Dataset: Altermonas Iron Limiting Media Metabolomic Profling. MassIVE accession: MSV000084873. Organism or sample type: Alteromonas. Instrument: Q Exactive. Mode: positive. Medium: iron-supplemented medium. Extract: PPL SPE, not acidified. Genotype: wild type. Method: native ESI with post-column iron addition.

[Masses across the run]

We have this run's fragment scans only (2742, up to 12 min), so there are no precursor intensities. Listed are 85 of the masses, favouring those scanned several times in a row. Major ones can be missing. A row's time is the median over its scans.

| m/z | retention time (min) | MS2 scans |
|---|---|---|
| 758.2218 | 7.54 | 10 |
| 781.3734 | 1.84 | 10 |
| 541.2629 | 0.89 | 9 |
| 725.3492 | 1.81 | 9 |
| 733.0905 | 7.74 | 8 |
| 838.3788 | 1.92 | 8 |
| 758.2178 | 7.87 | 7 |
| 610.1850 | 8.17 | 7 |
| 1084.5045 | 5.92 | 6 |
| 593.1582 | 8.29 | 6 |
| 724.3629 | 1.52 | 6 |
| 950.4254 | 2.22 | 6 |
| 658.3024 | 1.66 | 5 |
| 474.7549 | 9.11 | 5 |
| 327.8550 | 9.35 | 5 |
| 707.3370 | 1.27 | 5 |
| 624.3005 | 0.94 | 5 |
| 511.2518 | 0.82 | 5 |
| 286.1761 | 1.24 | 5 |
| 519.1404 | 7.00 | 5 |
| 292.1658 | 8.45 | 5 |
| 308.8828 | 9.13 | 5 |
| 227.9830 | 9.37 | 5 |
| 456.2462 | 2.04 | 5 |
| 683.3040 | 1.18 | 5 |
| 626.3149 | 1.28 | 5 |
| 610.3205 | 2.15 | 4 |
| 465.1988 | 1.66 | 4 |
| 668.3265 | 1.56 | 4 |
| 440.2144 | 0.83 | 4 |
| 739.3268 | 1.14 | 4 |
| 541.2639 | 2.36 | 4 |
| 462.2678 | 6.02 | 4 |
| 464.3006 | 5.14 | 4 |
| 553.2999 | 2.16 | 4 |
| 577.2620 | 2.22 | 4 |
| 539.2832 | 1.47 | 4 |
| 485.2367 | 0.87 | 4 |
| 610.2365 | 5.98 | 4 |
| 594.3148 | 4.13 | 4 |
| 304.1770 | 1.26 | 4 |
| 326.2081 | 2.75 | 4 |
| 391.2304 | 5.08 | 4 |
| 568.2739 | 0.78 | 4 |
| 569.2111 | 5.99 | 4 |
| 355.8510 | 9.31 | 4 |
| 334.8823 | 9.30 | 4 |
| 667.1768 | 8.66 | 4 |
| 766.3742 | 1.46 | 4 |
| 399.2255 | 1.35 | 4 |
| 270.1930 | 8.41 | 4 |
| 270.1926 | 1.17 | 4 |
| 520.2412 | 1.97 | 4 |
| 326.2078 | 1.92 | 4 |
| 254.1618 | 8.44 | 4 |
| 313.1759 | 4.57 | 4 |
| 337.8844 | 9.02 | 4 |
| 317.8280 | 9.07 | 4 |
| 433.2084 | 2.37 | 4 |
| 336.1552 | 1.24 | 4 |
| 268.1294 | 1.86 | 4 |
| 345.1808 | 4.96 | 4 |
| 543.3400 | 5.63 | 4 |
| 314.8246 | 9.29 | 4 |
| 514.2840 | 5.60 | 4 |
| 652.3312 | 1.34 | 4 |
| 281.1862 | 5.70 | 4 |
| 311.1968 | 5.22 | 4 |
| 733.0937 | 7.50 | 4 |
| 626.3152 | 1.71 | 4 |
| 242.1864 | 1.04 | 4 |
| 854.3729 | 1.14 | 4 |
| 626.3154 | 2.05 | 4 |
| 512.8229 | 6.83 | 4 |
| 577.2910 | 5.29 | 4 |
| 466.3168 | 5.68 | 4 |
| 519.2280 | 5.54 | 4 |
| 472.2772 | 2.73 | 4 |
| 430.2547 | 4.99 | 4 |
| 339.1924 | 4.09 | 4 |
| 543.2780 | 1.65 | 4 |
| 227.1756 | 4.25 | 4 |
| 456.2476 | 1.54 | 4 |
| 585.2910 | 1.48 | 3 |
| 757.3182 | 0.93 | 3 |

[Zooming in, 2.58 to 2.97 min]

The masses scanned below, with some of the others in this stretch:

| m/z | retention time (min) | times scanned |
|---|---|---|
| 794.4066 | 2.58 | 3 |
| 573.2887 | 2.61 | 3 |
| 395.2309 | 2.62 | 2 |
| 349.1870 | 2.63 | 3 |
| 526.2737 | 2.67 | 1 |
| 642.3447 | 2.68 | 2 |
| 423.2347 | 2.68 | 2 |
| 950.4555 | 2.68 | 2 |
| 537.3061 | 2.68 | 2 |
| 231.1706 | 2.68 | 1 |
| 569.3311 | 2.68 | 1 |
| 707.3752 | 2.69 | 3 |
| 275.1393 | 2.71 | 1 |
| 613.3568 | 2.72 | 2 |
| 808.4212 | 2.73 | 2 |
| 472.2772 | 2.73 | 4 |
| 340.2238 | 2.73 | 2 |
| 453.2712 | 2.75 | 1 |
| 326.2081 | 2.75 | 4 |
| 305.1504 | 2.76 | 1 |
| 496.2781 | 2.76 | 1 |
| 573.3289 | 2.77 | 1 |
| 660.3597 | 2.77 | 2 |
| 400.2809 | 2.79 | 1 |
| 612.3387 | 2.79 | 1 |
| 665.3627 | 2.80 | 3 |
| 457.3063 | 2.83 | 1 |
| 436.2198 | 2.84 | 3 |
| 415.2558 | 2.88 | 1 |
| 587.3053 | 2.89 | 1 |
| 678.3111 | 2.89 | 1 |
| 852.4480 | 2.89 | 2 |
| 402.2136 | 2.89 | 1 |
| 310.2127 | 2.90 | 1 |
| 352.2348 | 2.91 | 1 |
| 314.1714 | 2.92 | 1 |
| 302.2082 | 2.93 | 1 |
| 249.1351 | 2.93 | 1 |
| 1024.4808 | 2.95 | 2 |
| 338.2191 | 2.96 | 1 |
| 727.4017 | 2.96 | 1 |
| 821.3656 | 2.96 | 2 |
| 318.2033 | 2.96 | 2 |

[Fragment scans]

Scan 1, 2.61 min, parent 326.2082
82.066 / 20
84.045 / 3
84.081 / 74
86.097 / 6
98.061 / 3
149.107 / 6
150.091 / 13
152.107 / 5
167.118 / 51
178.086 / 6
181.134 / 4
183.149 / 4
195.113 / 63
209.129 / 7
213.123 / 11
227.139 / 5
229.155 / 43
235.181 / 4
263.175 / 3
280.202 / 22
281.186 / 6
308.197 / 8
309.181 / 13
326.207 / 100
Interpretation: Likely formula C16H27N3O4 ([M+H]+, ion C16H28N3O4+).
Peak assignments: 82.066 C5H8N+; 84.045 C4H6NO+; 84.081 C5H10N+; 86.097 C5H12N+; 98.061 C5H8NO+; 149.107 C9H13N2+; 150.091 C9H12NO+; 152.107 C9H14NO+; 167.118 C9H15N2O+; 178.086 C10H12NO2+; 181.134 C10H17N2O+; 183.149 C10H19N2O+; 195.113 C10H15N2O2+; 209.129 C11H17N2O2+; 213.123 C10H17N2O3+; 227.139 C11H19N2O3+ (loss of C5H9NO); 229.155 C11H21N2O3+ (loss of C5H7NO); 235.181 C14H23N2O+ (loss of C2H5NO3); 263.175 C15H23N2O2+ (loss of CH5NO2); 280.202 C15H26N3O2+ (loss of CH2O2); 281.186 C15H25N2O3+ (loss of CH3NO); 308.197 C16H26N3O3+ (loss of H2O); 309.181 C16H25N2O4+ (loss of NH3); 326.207 C16H28N3O4+ precursor

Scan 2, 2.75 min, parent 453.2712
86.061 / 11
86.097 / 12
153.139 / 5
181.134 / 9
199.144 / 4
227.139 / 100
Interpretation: Ion formula C22H37N4O6+; adduct and structure open. Class: Carboxylic acids and derivatives.
Peak assignments: 86.061 C4H8NO+; 86.097 C5H12N+; 153.139 C9H17N2+; 181.134 C10H17N2O+; 199.144 C10H19N2O2+; 227.139 C11H19N2O3+

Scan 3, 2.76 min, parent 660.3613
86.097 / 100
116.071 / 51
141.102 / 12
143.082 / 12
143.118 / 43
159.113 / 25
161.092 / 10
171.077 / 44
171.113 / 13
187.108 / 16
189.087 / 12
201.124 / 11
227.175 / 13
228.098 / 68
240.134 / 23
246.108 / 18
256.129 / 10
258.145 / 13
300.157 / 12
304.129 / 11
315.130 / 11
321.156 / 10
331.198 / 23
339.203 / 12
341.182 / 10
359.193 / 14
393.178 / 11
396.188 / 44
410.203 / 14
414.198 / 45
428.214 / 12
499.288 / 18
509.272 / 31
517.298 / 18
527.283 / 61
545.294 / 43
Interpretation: By mass alone: 171.113 C8H15N2O2+, 171.077 C7H11N2O3+, 161.092 C6H13N2O3+, 159.113 C7H15N2O2+, 143.118 C7H15N2O+, 143.082 C6H11N2O2+, 141.102 C7H13N2O+, 116.071 C5H10NO2+, 86.097 C5H12N+. Possible markers: 86.097 (leucine or isoleucine immonium).

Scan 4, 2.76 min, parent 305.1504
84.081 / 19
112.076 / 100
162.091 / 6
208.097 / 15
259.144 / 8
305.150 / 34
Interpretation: Likely formula C16H20N2O4 ([M+H]+, ion C16H21N2O4+). Class: Carboxylic acids and derivatives.
Peak assignments: 84.081 C5H10N+; 112.076 C6H10NO+; 162.091 C10H12NO+; 208.097 C11H14NO3+ (loss of C5H7NO); 259.144 C15H19N2O2+ (loss of CH2O2); 305.150 C16H21N2O4+ precursor
Ranked candidates for C16H20N2O4 [M+H]+: CC(=O)N1CCCC1C(=O)NC(Cc1ccccc1)C(=O)O (0.23); CC(=O)NC(Cc1ccccc1)C(=O)N1CCCC1C(=O)O (0.04); not listed (0.73)

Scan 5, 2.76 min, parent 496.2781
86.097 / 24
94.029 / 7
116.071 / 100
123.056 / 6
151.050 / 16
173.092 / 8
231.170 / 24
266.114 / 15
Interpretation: By mass alone: 173.092 C7H13N2O3+, 123.056 C6H7N2O+, 116.071 C5H10NO2+, 94.029 C5H4NO+, 86.097 C5H12N+. Possible markers: 86.097 (leucine or isoleucine immonium).

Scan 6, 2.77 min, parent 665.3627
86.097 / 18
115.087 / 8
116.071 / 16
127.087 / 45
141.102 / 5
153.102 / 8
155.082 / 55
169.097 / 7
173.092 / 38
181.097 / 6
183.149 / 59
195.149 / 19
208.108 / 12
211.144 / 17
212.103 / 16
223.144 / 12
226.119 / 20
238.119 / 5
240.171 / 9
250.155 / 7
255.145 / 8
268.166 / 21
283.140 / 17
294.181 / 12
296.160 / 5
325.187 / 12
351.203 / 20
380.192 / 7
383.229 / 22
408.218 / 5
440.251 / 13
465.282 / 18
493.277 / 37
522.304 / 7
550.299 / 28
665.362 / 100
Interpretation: Likely formula C30H48N8O9 ([M+H]+, ion C30H49N8O9+).
Peak assignments: 86.097 C5H12N+; 115.087 C5H11N2O+; 116.071 C5H10NO2+; 127.087 C6H11N2O+; 141.102 C7H13N2O+; 153.102 C8H13N2O+; 155.082 C7H11N2O2+; 169.097 C8H13N2O2+; 173.092 C7H13N2O3+; 181.097 C9H13N2O2+; 183.149 C10H19N2O+; 195.149 C11H19N2O+; 208.108 C10H14N3O2+; 211.144 C11H19N2O2+; 212.103 C9H14N3O3+; 223.144 C12H19N2O2+; 226.119 C10H16N3O3+; 238.119 C11H16N3O3+; 240.171 C12H22N3O2+; 250.155 C13H20N3O2+; 268.166 C13H22N3O3+; 294.181 C15H24N3O3+; 296.160 C14H22N3O4+; 408.218 C25H30NO4+; 440.251 C20H34N5O6+; 493.277 C23H37N6O6+; 522.304 C24H40N7O6+; 550.299 C25H40N7O7+; 665.362 C30H49N8O9+ precursor

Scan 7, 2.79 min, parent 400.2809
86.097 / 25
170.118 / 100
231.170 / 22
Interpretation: Tentative composition C20H38N3O5+.
Peak assignments: 86.097 C5H12N+; 170.118 C9H16NO2+; 231.170 C11H23N2O3+

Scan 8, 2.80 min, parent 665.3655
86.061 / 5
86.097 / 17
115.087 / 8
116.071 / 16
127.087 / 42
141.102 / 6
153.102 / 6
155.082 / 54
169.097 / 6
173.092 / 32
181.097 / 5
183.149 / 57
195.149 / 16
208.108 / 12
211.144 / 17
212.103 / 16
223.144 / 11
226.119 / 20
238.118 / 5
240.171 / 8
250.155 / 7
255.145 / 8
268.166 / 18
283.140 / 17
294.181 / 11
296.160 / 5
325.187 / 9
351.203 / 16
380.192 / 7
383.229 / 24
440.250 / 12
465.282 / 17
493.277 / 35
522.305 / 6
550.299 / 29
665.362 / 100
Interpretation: Likely formula C30H48N8O9 ([M+H]+, ion C30H49N8O9+).
Peak assignments: 86.061 C4H8NO+; 86.097 C5H12N+; 115.087 C5H11N2O+; 116.071 C5H10NO2+; 127.087 C6H11N2O+; 141.102 C7H13N2O+; 153.102 C8H13N2O+; 155.082 C7H11N2O2+; 169.097 C8H13N2O2+; 173.092 C7H13N2O3+; 181.097 C9H13N2O2+; 183.149 C10H19N2O+; 195.149 C11H19N2O+; 208.108 C10H14N3O2+; 211.144 C11H19N2O2+; 212.103 C9H14N3O3+; 223.144 C12H19N2O2+; 226.119 C10H16N3O3+; 238.118 C11H16N3O3+; 240.171 C12H22N3O2+; 250.155 C13H20N3O2+; 255.145 C11H19N4O3+; 268.166 C13H22N3O3+; 294.181 C15H24N3O3+; 296.160 C14H22N3O4+; 440.250 C20H34N5O6+; 493.277 C23H37N6O6+; 522.305 C24H40N7O6+; 550.299 C25H40N7O7+; 665.362 C30H49N8O9+ precursor

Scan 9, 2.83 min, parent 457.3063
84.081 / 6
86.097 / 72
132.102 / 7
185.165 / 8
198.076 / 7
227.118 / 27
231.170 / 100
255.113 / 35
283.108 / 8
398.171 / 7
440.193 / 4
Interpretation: Tentative composition C27H41N2O4+.
Peak assignments: 84.081 C5H10N+; 86.097 C5H12N+; 132.102 C6H14NO2+; 185.165 C10H21N2O+; 198.076 C9H12NO4+; 227.118 C14H15N2O+; 231.170 C11H23N2O3+; 255.113 C15H15N2O2+

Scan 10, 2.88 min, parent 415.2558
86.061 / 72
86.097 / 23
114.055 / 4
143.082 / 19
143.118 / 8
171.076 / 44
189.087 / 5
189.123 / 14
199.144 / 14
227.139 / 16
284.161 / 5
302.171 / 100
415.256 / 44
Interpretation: Likely formula C19H34N4O6 ([M+H]+, ion C19H35N4O6+). Class: Carboxylic acids and derivatives.
Peak assignments: 86.061 C4H8NO+; 86.097 C5H12N+; 114.055 C5H8NO2+; 143.082 C6H11N2O2+; 143.118 C7H15N2O+; 171.076 C7H11N2O3+; 189.087 C7H13N2O4+; 189.123 C8H17N2O3+; 199.144 C10H19N2O2+; 227.139 C11H19N2O3+; 284.161 C13H22N3O4+; 302.171 C13H24N3O5+; 415.256 C19H35N4O6+ precursor

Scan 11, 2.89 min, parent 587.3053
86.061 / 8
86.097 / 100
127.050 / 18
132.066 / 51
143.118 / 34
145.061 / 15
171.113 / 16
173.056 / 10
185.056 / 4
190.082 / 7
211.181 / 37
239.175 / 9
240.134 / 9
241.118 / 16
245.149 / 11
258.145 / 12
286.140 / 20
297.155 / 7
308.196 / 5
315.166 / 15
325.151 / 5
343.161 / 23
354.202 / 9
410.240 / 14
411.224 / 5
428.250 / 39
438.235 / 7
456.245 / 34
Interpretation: Likely formula C25H42N6O10 ([M+H]+, ion C25H43N6O10+).
Peak assignments: 86.061 C4H8NO+; 86.097 C5H12N+; 127.050 C5H7N2O2+; 132.066 C5H10NO3+; 143.118 C7H15N2O+; 145.061 C5H9N2O3+; 171.113 C8H15N2O2+; 173.056 C6H9N2O4+; 185.056 C7H9N2O4+; 190.082 C6H12N3O4+; 211.181 C12H23N2O+; 239.175 C13H23N2O2+; 240.134 C11H18N3O3+; 241.118 C11H17N2O4+; 245.149 C11H21N2O4+; 258.145 C11H20N3O4+; 286.140 C12H20N3O5+; 308.196 C16H26N3O3+; 354.202 C17H28N3O5+; 456.245 C20H34N5O7+

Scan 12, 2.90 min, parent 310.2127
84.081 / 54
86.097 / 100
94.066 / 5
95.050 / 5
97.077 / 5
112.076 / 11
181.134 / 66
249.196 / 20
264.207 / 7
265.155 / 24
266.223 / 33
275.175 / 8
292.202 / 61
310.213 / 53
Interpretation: Ion formula C16H28N3O3+; adduct and structure open.
Peak assignments: 84.081 C5H10N+; 86.097 C5H12N+; 94.066 C6H8N+; 95.050 C6H7O+; 97.077 C5H9N2+; 112.076 C6H10NO+; 181.134 C10H17N2O+; 249.196 C15H25N2O+ (loss of CH3NO2); 264.207 C15H26N3O+ (loss of CH2O2); 265.155 C14H21N2O3+ (loss of C2H7N); 266.223 C15H28N3O+ (loss of CO2); 275.175 C16H23N2O2+ (loss of H2O + NH3); 292.202 C16H26N3O2+ (loss of H2O); 310.213 C16H28N3O3+ precursor

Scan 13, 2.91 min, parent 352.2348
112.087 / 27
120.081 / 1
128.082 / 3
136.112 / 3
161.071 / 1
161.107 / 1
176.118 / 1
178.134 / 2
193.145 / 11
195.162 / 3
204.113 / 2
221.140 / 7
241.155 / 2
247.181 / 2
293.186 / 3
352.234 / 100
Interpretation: Ion formula C17H30N5O3+; adduct and structure open. Class: Carboxylic acids and derivatives.
Peak assignments: 112.087 C5H10N3+; 120.081 C8H10N+; 128.082 C5H10N3O+; 136.112 C9H14N+; 161.071 C9H9N2O+; 161.107 C10H13N2+; 176.118 C10H14N3+; 178.134 C10H16N3+; 193.145 C10H17N4+; 204.113 C11H14N3O+; 241.155 C12H21N2O3+; 247.181 C15H23N2O+; 293.186 C16H25N2O3+ (loss of CH5N3); 352.234 C17H30N5O3+ precursor

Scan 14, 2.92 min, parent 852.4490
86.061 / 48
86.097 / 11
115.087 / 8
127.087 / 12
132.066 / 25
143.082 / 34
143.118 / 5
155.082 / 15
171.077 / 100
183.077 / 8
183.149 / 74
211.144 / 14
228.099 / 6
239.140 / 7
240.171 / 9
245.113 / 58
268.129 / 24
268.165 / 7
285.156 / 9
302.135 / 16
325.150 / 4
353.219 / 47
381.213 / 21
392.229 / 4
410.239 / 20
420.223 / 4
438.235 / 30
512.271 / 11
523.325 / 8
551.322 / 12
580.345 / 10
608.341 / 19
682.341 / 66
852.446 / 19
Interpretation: Likely formula C38H61N9O13 ([M+H]+, ion C38H62N9O13+).
Peak assignments: 86.061 C4H8NO+; 86.097 C5H12N+; 115.087 C5H11N2O+; 127.087 C6H11N2O+; 132.066 C5H10NO3+; 143.082 C6H11N2O2+; 143.118 C7H15N2O+; 155.082 C7H11N2O2+; 171.077 C7H11N2O3+; 183.077 C8H11N2O3+; 183.149 C10H19N2O+; 211.144 C11H19N2O2+; 239.140 C12H19N2O3+; 240.171 C12H22N3O2+; 245.113 C10H17N2O5+; 268.129 C12H18N3O4+; 268.165 C13H22N3O3+; 302.135 C12H20N3O6+; 420.223 C19H34NO9+; 682.341 C30H48N7O11+; 852.446 C38H62N9O13+ precursor

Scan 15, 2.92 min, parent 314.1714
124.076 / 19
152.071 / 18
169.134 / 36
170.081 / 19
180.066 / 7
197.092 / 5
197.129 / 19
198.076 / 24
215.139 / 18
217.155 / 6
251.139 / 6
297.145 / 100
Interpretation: Likely formula C14H23N3O5 ([M+H]+, ion C14H24N3O5+). Class: Carboxylic acids and derivatives.
Peak assignments: 124.076 C7H10NO+; 152.071 C8H10NO2+; 169.134 C9H17N2O+; 170.081 C8H12NO3+; 180.066 C9H10NO3+; 197.092 C9H13N2O3+; 197.129 C10H17N2O2+; 198.076 C9H12NO4+; 215.139 C10H19N2O3+ (loss of C4H5NO2); 217.155 C10H21N2O3+ (loss of C4H3NO2); 251.139 C13H19N2O3+ (loss of CH5NO2); 297.145 C14H21N2O5+ (loss of NH3)
Ranked candidates for C14H23N3O5 [M+H]+: CC(C)C(NC(=O)C1CCCN1C(=O)CCC(N)=O)C(=O)O (in silico) (0.16); not listed (0.84)

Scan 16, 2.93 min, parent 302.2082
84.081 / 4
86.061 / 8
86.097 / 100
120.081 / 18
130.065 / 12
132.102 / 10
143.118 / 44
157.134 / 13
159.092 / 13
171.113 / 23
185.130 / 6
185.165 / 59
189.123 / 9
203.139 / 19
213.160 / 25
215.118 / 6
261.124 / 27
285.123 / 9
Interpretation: Likely formula C14H27N3O4 ([M+H]+, ion C14H28N3O4+).
Peak assignments: 84.081 C5H10N+; 86.061 C4H8NO+; 86.097 C5H12N+; 120.081 C8H10N+; 130.065 C9H8N+; 132.102 C6H14NO2+; 143.118 C7H15N2O+; 157.134 C8H17N2O+; 159.092 C10H11N2+; 171.113 C8H15N2O2+; 185.165 C10H21N2O+; 189.123 C8H17N2O3+; 203.139 C9H19N2O3+ (loss of C5H9NO); 213.160 C11H21N2O2+ (loss of C3H7NO2)
Ranked candidates for C14H27N3O4 [M+H]+: CC(C)CC(N)C(=O)NCC(=O)NC(CC(C)C)C(=O)O (0.13); Leu-Gly-Ile, CCC(C)C(NC(=O)CNC(=O)C(N)CC(C)C)C(=O)O (0.08); Ile-Gly-Leu, CCC(C)C(N)C(=O)NCC(=O)NC(CC(C)C)C(=O)O (0.07); Ile-Gly-Ile, CCC(C)C(N)C(=O)NCC(=O)NC(C(=O)O)C(C)CC (0.05); not listed (0.67)

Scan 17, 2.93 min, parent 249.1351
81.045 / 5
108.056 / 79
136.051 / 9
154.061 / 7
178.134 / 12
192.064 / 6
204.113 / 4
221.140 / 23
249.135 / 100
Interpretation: Likely formula C12H16N4O2 ([M+H]+, ion C12H17N4O2+). Class: Carboxylic acids and derivatives.
Peak assignments: 81.045 C4H5N2+; 108.056 C5H6N3+; 136.051 C6H6N3O+; 154.061 C6H8N3O2+ (loss of C6H9N); 178.134 C10H16N3+ (loss of C2HNO2); 204.113 C11H14N3O+ (loss of CH3NO); 249.135 C12H17N4O2+ precursor
Ranked candidates for C12H16N4O2 [M+H]+: JBIR-74, CCC(C)C1NC(=O)C(=Cc2cnc[nH]2)NC1=O (0.34); CC(C)CC1NC(=O)C(=Cc2c[nH]cn2)NC1=O (in silico) (0.07); not listed (0.59)

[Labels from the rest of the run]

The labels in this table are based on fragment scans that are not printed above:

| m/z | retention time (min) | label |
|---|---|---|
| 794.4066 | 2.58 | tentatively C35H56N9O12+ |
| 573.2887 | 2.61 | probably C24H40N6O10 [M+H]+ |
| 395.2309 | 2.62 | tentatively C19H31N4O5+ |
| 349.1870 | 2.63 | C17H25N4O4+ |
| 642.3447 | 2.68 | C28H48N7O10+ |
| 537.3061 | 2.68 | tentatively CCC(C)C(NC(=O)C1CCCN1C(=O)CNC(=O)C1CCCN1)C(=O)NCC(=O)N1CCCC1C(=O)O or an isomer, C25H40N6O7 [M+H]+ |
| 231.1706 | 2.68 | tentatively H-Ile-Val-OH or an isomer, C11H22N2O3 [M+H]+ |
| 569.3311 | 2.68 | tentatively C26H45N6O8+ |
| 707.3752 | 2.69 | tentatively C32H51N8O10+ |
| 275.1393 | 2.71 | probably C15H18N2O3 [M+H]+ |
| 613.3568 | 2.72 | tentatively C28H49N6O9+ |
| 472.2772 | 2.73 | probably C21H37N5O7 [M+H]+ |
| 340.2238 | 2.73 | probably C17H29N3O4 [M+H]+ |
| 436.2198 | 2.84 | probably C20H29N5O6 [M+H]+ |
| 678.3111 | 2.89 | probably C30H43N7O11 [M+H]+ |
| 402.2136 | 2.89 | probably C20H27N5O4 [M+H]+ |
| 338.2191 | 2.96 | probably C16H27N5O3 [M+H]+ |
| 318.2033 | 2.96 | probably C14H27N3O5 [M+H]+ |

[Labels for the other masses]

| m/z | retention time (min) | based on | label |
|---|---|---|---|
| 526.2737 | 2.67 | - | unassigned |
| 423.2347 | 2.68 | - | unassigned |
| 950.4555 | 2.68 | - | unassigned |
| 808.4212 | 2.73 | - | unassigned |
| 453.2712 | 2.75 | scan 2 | C22H37N4O6+ |
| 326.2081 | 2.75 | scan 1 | probably C16H27N3O4 [M+H]+ |
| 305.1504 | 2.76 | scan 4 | probably C16H20N2O4 [M+H]+ |
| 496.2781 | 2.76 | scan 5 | unassigned |
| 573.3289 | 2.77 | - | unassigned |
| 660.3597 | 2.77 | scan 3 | unassigned |
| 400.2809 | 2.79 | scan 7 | tentatively C20H38N3O5+ |
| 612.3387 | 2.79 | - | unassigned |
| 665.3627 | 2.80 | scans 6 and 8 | probably C30H48N8O9 [M+H]+ |
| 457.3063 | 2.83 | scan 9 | tentatively C27H41N2O4+ |
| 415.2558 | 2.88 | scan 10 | probably C19H34N4O6 [M+H]+ |
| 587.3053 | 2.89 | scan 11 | probably C25H42N6O10 [M+H]+ |
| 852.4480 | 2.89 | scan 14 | probably C38H61N9O13 [M+H]+ |
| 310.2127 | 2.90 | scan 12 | C16H28N3O3+ |
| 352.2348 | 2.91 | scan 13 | C17H30N5O3+ |
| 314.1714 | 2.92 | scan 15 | probably C14H23N3O5 [M+H]+ |
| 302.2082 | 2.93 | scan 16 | probably C14H27N3O4 [M+H]+ |
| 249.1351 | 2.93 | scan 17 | probably C12H16N4O2 [M+H]+ |
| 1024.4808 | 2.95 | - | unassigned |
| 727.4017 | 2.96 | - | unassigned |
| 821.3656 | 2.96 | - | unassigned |